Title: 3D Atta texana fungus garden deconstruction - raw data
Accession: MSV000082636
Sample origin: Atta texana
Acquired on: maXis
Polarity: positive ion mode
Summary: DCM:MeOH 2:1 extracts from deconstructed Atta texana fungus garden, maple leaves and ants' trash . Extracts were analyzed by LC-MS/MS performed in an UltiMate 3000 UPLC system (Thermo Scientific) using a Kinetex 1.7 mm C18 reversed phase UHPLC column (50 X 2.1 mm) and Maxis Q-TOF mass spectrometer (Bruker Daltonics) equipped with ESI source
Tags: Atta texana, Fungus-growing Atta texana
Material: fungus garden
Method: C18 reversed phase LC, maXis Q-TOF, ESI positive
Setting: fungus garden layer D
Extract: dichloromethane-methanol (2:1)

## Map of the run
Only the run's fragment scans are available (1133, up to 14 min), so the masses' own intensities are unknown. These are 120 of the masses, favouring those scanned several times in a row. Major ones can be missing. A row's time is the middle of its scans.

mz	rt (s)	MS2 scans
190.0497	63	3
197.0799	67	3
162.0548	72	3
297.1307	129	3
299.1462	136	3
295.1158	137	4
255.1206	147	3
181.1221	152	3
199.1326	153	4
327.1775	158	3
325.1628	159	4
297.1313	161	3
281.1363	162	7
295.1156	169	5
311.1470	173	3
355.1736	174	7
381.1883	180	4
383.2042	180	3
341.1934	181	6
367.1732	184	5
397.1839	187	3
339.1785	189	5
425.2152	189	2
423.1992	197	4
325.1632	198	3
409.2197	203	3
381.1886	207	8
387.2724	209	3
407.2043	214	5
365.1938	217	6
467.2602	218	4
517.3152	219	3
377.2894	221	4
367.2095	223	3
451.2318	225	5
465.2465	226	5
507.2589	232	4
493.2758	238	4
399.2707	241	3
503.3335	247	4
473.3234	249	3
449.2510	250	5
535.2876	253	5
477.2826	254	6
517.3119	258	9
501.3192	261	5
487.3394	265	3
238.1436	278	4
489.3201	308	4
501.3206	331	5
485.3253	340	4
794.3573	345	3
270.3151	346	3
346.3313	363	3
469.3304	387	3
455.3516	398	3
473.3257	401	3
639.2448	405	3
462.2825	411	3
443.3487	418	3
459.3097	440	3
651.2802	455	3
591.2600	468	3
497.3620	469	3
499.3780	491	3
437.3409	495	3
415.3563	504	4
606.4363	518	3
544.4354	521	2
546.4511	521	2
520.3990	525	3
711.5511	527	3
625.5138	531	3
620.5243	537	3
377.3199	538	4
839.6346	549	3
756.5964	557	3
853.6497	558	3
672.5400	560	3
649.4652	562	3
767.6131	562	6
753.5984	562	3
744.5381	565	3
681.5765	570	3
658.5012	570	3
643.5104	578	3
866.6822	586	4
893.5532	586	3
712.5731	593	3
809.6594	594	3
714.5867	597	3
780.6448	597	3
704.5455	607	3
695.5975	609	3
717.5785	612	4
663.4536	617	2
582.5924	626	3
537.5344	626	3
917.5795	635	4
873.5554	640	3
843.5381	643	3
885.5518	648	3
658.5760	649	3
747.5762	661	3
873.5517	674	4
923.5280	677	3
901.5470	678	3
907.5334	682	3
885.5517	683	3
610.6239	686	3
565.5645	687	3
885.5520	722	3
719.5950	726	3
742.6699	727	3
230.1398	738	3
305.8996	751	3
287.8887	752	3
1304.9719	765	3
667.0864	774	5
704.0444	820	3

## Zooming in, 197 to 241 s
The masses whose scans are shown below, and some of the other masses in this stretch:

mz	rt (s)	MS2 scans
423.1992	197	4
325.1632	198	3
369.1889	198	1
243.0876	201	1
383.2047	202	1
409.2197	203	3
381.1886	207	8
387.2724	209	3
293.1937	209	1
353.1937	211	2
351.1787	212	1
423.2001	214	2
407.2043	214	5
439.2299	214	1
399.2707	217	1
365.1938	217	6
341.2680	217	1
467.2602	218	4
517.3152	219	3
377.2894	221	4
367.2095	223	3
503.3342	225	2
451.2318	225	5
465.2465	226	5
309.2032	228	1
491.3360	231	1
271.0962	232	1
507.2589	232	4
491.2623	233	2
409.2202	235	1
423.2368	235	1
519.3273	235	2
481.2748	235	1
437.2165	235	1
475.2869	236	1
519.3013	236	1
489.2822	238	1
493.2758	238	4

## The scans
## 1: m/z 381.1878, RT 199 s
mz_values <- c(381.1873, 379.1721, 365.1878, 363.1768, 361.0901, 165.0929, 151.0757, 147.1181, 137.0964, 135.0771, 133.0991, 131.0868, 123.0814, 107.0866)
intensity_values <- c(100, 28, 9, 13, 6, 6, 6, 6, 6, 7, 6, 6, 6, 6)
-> Tentative composition C18H30NaO7+.

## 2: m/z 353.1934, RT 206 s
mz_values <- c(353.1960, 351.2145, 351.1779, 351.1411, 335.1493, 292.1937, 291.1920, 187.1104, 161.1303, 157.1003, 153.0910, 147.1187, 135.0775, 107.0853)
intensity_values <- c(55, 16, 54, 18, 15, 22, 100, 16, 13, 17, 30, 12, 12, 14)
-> Small ions: 157.1003 C12H13+, 107.0853 C8H11+. No formula scored well. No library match.

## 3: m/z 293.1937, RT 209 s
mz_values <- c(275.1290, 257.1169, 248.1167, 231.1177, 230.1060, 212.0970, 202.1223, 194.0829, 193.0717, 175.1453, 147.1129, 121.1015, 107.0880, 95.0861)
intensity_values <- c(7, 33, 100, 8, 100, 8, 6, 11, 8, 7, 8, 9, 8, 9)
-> Small ions: 147.1129 C6H15N2O2+, 95.0861 C7H11+. No formula scored well. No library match.

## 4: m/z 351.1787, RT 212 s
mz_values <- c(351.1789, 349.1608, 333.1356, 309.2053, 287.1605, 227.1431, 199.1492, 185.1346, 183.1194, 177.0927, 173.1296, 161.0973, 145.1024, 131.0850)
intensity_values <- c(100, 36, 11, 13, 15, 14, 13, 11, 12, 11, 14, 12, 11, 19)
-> Tentative composition C17H28NaO6+. This scan alone may not settle the call.

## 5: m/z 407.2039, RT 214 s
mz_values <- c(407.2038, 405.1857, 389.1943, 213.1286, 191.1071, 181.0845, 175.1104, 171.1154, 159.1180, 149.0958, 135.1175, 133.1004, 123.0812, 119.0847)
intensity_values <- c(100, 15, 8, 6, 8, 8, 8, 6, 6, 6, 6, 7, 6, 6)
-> Tentative composition C20H32NaO7+. This scan alone may not settle the call.

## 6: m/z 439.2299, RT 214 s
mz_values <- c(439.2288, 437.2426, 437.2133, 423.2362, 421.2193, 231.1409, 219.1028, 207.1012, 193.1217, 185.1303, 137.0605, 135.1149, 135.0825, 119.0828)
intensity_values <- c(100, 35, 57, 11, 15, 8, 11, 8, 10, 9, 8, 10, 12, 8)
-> Tentative composition C21H36NaO8+.

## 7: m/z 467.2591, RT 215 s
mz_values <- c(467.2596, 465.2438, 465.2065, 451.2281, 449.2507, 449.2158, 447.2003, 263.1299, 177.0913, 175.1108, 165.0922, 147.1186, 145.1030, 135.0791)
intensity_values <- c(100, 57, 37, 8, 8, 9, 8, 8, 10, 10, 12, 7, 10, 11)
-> Tentative composition C23H40NaO8+. This scan alone may not settle the call.

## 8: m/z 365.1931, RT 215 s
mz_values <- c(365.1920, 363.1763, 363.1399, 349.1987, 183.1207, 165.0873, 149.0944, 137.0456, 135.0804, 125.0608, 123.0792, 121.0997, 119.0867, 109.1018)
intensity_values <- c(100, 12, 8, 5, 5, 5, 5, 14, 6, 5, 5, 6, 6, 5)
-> Tentative composition C18H30NaO6+.

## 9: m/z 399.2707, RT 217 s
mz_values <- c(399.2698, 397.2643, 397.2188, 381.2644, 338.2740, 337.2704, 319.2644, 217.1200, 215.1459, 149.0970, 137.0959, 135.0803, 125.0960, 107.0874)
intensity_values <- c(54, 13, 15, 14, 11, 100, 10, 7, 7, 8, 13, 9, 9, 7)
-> Likely formula C20H40O6 ([M+Na]+, ion C20H40NaO6+). This scan alone may not settle the call. Confidence 0.83.
Peak formulas, by exact mass:
125.0960 = C8H13O+
135.0803 = C9H11O+
137.0959 = C9H13O+
337.2704 = C19H38NaO3+ (CH2O3 lost)

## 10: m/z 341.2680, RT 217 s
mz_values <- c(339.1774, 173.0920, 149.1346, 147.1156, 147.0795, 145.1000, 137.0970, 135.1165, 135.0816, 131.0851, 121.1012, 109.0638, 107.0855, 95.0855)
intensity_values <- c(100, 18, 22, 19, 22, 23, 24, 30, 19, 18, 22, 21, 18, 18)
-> Tentative composition C20H37O4+.

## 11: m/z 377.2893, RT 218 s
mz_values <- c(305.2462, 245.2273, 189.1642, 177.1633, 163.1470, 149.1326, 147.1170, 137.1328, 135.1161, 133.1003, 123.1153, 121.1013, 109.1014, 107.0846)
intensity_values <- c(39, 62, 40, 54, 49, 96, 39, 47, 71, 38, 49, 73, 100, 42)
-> Elutes with scan 9, and together they fit one molecule, C20H40O6, as [M+Na]+ there and [M+H]+ here. So this ion is probably C20H41O6+.
Peak formulas, by exact mass:
107.0846 = C8H11+
109.1014 = C8H13+
133.1003 = C10H13+
135.1161 = C10H15+
137.1328 = C10H17+
147.1170 = C11H15+
149.1326 = C11H17+
177.1633 = C13H21+
189.1642 = C14H21+
245.2273 = C18H29+
305.2462 = C20H33O2+

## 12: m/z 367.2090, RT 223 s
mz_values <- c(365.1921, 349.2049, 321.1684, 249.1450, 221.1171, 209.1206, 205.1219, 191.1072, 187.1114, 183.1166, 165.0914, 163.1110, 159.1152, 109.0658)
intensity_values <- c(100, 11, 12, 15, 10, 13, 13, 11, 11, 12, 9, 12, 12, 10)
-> Tentative composition C20H31O6+. This scan alone may not settle the call. Much of the strong signal is not assigned to this ion.

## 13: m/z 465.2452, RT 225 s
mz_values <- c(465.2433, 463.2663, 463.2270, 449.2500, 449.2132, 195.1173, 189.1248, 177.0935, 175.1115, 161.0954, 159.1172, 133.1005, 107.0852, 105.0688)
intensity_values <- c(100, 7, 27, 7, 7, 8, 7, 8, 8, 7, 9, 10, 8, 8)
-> Tentative composition C23H38NaO8+. Confidence 0.63.
Peak formulas, by exact mass:
105.0688 = C8H9+
107.0852 = C8H11+
133.1005 = C10H13+
159.1172 = C12H15+
161.0954 = C11H13O+
175.1115 = C12H15O+
189.1248 = C11H18NaO+
195.1173 = C15H15+
449.2132 = C22H34NaO8+ (CH4 lost)
465.2433 = C23H38NaO8+ precursor
Ranked candidates for C23H38O8 [M+Na]+:
2-glyceryl-prostaglandin G2, CCCCCC(C=CC1C2CC(OO2)C1CC=CCCCC(=O)OC(CO)CO)OO, p=10%
not listed, p=90%

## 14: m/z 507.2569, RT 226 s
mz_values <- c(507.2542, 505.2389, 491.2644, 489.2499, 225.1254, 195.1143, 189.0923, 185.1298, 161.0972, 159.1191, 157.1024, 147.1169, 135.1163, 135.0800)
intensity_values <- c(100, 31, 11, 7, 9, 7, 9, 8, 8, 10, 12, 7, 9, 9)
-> Small ions: 147.1169 C11H15+, 135.1163 C10H15+. No formula scored well. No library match.

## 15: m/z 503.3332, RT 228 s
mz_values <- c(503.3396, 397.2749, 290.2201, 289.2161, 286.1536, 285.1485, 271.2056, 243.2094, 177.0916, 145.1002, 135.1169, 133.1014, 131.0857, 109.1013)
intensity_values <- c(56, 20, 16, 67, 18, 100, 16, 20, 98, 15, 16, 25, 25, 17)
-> Small ions: 145.1002 C11H13+, 135.1169 C10H15+, 133.1014 C10H13+, 131.0857 C10H11+, 109.1013 C8H13+. No formula scored well. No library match.

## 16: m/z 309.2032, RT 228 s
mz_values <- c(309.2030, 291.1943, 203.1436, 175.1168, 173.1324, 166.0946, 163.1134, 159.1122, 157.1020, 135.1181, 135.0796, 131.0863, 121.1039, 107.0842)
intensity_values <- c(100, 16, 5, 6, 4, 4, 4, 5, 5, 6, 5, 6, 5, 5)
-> No formula scored well. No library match.

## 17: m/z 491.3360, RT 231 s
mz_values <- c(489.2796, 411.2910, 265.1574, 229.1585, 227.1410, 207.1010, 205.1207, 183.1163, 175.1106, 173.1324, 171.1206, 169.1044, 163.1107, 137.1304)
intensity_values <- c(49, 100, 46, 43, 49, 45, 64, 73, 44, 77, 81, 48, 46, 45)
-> Tentative composition C29H47O6+. Confidence 0.87.
Peak formulas, by exact mass:
163.1107 = C11H15O+
173.1324 = C13H17+
183.1163 = C14H15+
207.1010 = C12H15O3+
229.1585 = C16H21O+
265.1574 = C19H21O+
411.2910 = C27H39O3+

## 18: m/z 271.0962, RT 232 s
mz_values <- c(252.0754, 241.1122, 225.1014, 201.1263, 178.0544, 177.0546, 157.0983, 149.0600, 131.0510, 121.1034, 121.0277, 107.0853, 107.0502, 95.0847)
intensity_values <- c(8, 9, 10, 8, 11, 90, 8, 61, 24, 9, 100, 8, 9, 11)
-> Likely formula C16H14O4 ([M+H]+, ion C16H15O4+). Confidence 0.84.
Peak formulas, by exact mass:
107.0853 = C8H11+
121.0277 = C7H5O2+
149.0600 = C9H9O2+
177.0546 = C10H9O3+ (C6H6O lost)
Ranked candidates for C16H14O4 [M+H]+:
COc1ccc(C=CC(=O)c2ccc(O)cc2)cc1O, p=7%
COc1cc(C=CC(=O)c2ccc(O)cc2)ccc1O, p=3%
COc1cc(C=CC(=O)c2ccccc2O)ccc1O, p=3%
not listed, p=87%

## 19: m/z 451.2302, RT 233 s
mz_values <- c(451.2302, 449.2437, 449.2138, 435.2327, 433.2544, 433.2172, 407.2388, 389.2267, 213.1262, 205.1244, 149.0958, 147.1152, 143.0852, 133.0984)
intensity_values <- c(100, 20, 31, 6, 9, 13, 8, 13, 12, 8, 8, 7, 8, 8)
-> Tentative composition C24H35O8+. This scan alone may not settle the call.

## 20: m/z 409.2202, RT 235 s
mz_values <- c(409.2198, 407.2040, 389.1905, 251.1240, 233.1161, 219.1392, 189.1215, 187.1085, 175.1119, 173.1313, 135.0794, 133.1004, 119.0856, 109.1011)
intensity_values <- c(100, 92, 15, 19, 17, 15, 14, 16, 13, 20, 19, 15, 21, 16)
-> Tentative composition C22H33O7+. This scan alone may not settle the call.

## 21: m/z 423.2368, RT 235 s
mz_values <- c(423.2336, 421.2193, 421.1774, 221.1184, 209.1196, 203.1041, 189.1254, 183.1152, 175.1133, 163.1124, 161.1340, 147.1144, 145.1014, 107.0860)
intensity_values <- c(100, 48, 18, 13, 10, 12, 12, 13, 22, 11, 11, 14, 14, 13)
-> Tentative composition C21H36NaO7+. This scan alone may not settle the call.

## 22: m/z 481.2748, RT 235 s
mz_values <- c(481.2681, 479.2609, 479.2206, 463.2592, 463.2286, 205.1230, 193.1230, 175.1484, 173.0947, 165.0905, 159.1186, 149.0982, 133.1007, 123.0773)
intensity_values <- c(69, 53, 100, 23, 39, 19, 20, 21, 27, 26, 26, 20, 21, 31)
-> Small ions: 133.1007 C10H13+. No formula scored well. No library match.

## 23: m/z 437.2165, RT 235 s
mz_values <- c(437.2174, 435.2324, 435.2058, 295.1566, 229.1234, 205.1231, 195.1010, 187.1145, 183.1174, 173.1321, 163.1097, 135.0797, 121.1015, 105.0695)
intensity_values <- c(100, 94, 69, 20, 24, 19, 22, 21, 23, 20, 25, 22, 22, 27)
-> Tentative composition C23H33O8+.

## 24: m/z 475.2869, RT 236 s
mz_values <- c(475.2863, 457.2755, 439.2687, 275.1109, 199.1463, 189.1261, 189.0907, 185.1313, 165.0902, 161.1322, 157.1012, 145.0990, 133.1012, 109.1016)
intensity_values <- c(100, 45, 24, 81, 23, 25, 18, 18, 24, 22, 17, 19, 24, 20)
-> Tentative composition C28H43O4S+. Confidence 0.70.
Peak formulas, by exact mass:
109.1016 = C8H13+
133.1012 = C10H13+
157.1012 = C12H13+
161.1322 = C12H17+
165.0902 = C10H13O2+
185.1313 = C14H17+
189.0907 = C12H13O2+
275.1109 = C16H19O2S+
457.2755 = C28H41O3S+ (H2O lost)
475.2863 = C28H43O4S+ precursor
Ranked candidates for C28H42O4S [M+H]+:
Lunacalcipol, C=C1C(=CC=C2CCCC3(C)C(C(C)CC=CS(=O)(=O)C(C)(C)C)=CCC23)CC(O)CC1O, p=46%
not listed, p=54%

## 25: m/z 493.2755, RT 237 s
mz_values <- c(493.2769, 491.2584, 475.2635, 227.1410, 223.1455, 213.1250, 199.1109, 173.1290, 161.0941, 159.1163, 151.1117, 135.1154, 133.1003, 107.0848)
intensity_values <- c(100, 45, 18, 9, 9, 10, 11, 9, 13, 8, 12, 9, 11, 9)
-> Tentative composition C25H42NaO8+. This scan alone may not settle the call. Confidence 0.89.
Peak formulas, by exact mass:
107.0848 = C8H11+
133.1003 = C10H13+
151.1117 = C10H15O+
159.1163 = C12H15+
161.0941 = C9H14NaO+
199.1109 = C14H15O+
213.1250 = C13H18NaO+
227.1410 = C14H20NaO+
493.2769 = C25H42NaO8+ precursor

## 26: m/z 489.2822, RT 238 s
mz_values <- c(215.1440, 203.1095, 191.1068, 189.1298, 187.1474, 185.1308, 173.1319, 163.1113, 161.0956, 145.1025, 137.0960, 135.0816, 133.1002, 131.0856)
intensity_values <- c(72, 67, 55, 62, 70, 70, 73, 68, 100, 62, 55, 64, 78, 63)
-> Tentative composition C26H42NaO7+. This scan alone may not settle the call. Confidence 0.89.
Peak formulas, by exact mass:
131.0856 = C10H11+
133.1002 = C10H13+
137.0960 = C9H13O+
161.0956 = C11H13O+
163.1113 = C11H15O+
173.1319 = C13H17+
187.1474 = C14H19+
191.1068 = C12H15O2+
Ranked candidates for C26H42O7 [M+Na]+:
Virescenoside Q, C=CC1(C)CCC2C(=CCC3C(C)(COC4OC(CO)C(O)C(O)C4O)C(O)CCC23C)C1, p=16%
not listed, p=84%

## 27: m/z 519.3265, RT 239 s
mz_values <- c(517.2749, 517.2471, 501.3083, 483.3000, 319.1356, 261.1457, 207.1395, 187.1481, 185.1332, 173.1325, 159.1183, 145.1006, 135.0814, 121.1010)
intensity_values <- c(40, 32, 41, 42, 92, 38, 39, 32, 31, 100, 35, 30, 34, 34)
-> Tentative composition C28H48NaO7+. This scan alone may not settle the call.

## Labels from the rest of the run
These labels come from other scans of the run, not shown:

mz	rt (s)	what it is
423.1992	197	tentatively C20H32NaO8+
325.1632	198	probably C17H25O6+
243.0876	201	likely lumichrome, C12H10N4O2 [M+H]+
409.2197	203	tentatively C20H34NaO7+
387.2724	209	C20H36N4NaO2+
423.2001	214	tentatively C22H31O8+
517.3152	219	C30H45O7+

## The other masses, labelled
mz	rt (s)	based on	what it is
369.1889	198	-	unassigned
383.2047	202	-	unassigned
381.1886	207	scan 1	tentatively C18H30NaO7+
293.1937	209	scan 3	unassigned
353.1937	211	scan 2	unassigned
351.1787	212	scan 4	tentatively C17H28NaO6+
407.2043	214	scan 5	tentatively C20H32NaO7+
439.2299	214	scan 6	tentatively C21H36NaO8+
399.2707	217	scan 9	probably C20H40O6 [M+Na]+
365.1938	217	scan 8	tentatively C18H30NaO6+
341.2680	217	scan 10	tentatively C20H37O4+
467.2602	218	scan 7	tentatively C23H40NaO8+
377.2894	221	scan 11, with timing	probably [M+H]+ of the molecule that gives 399.2707 (C20H40O6)
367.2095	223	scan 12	tentatively C20H31O6+ (the spectrum may be mixed)
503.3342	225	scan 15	unassigned
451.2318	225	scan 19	tentatively C24H35O8+
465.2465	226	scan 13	tentatively C23H38NaO8+
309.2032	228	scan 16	unassigned
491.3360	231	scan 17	tentatively C29H47O6+
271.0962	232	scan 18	probably C16H14O4 [M+H]+
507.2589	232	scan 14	unassigned
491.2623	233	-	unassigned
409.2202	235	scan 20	tentatively C22H33O7+
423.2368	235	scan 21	tentatively C21H36NaO7+
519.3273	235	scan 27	tentatively C28H48NaO7+
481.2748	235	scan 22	unassigned
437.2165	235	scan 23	tentatively C23H33O8+
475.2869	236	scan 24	tentatively C28H43O4S+
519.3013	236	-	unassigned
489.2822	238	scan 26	tentatively C26H42NaO7+
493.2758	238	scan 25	tentatively C25H42NaO8+

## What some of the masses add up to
- At 217 s, 2 masses probably come from one molecule, C20H40O6: 399.2707 [M+Na]+ and 377.2894 [M+H]+.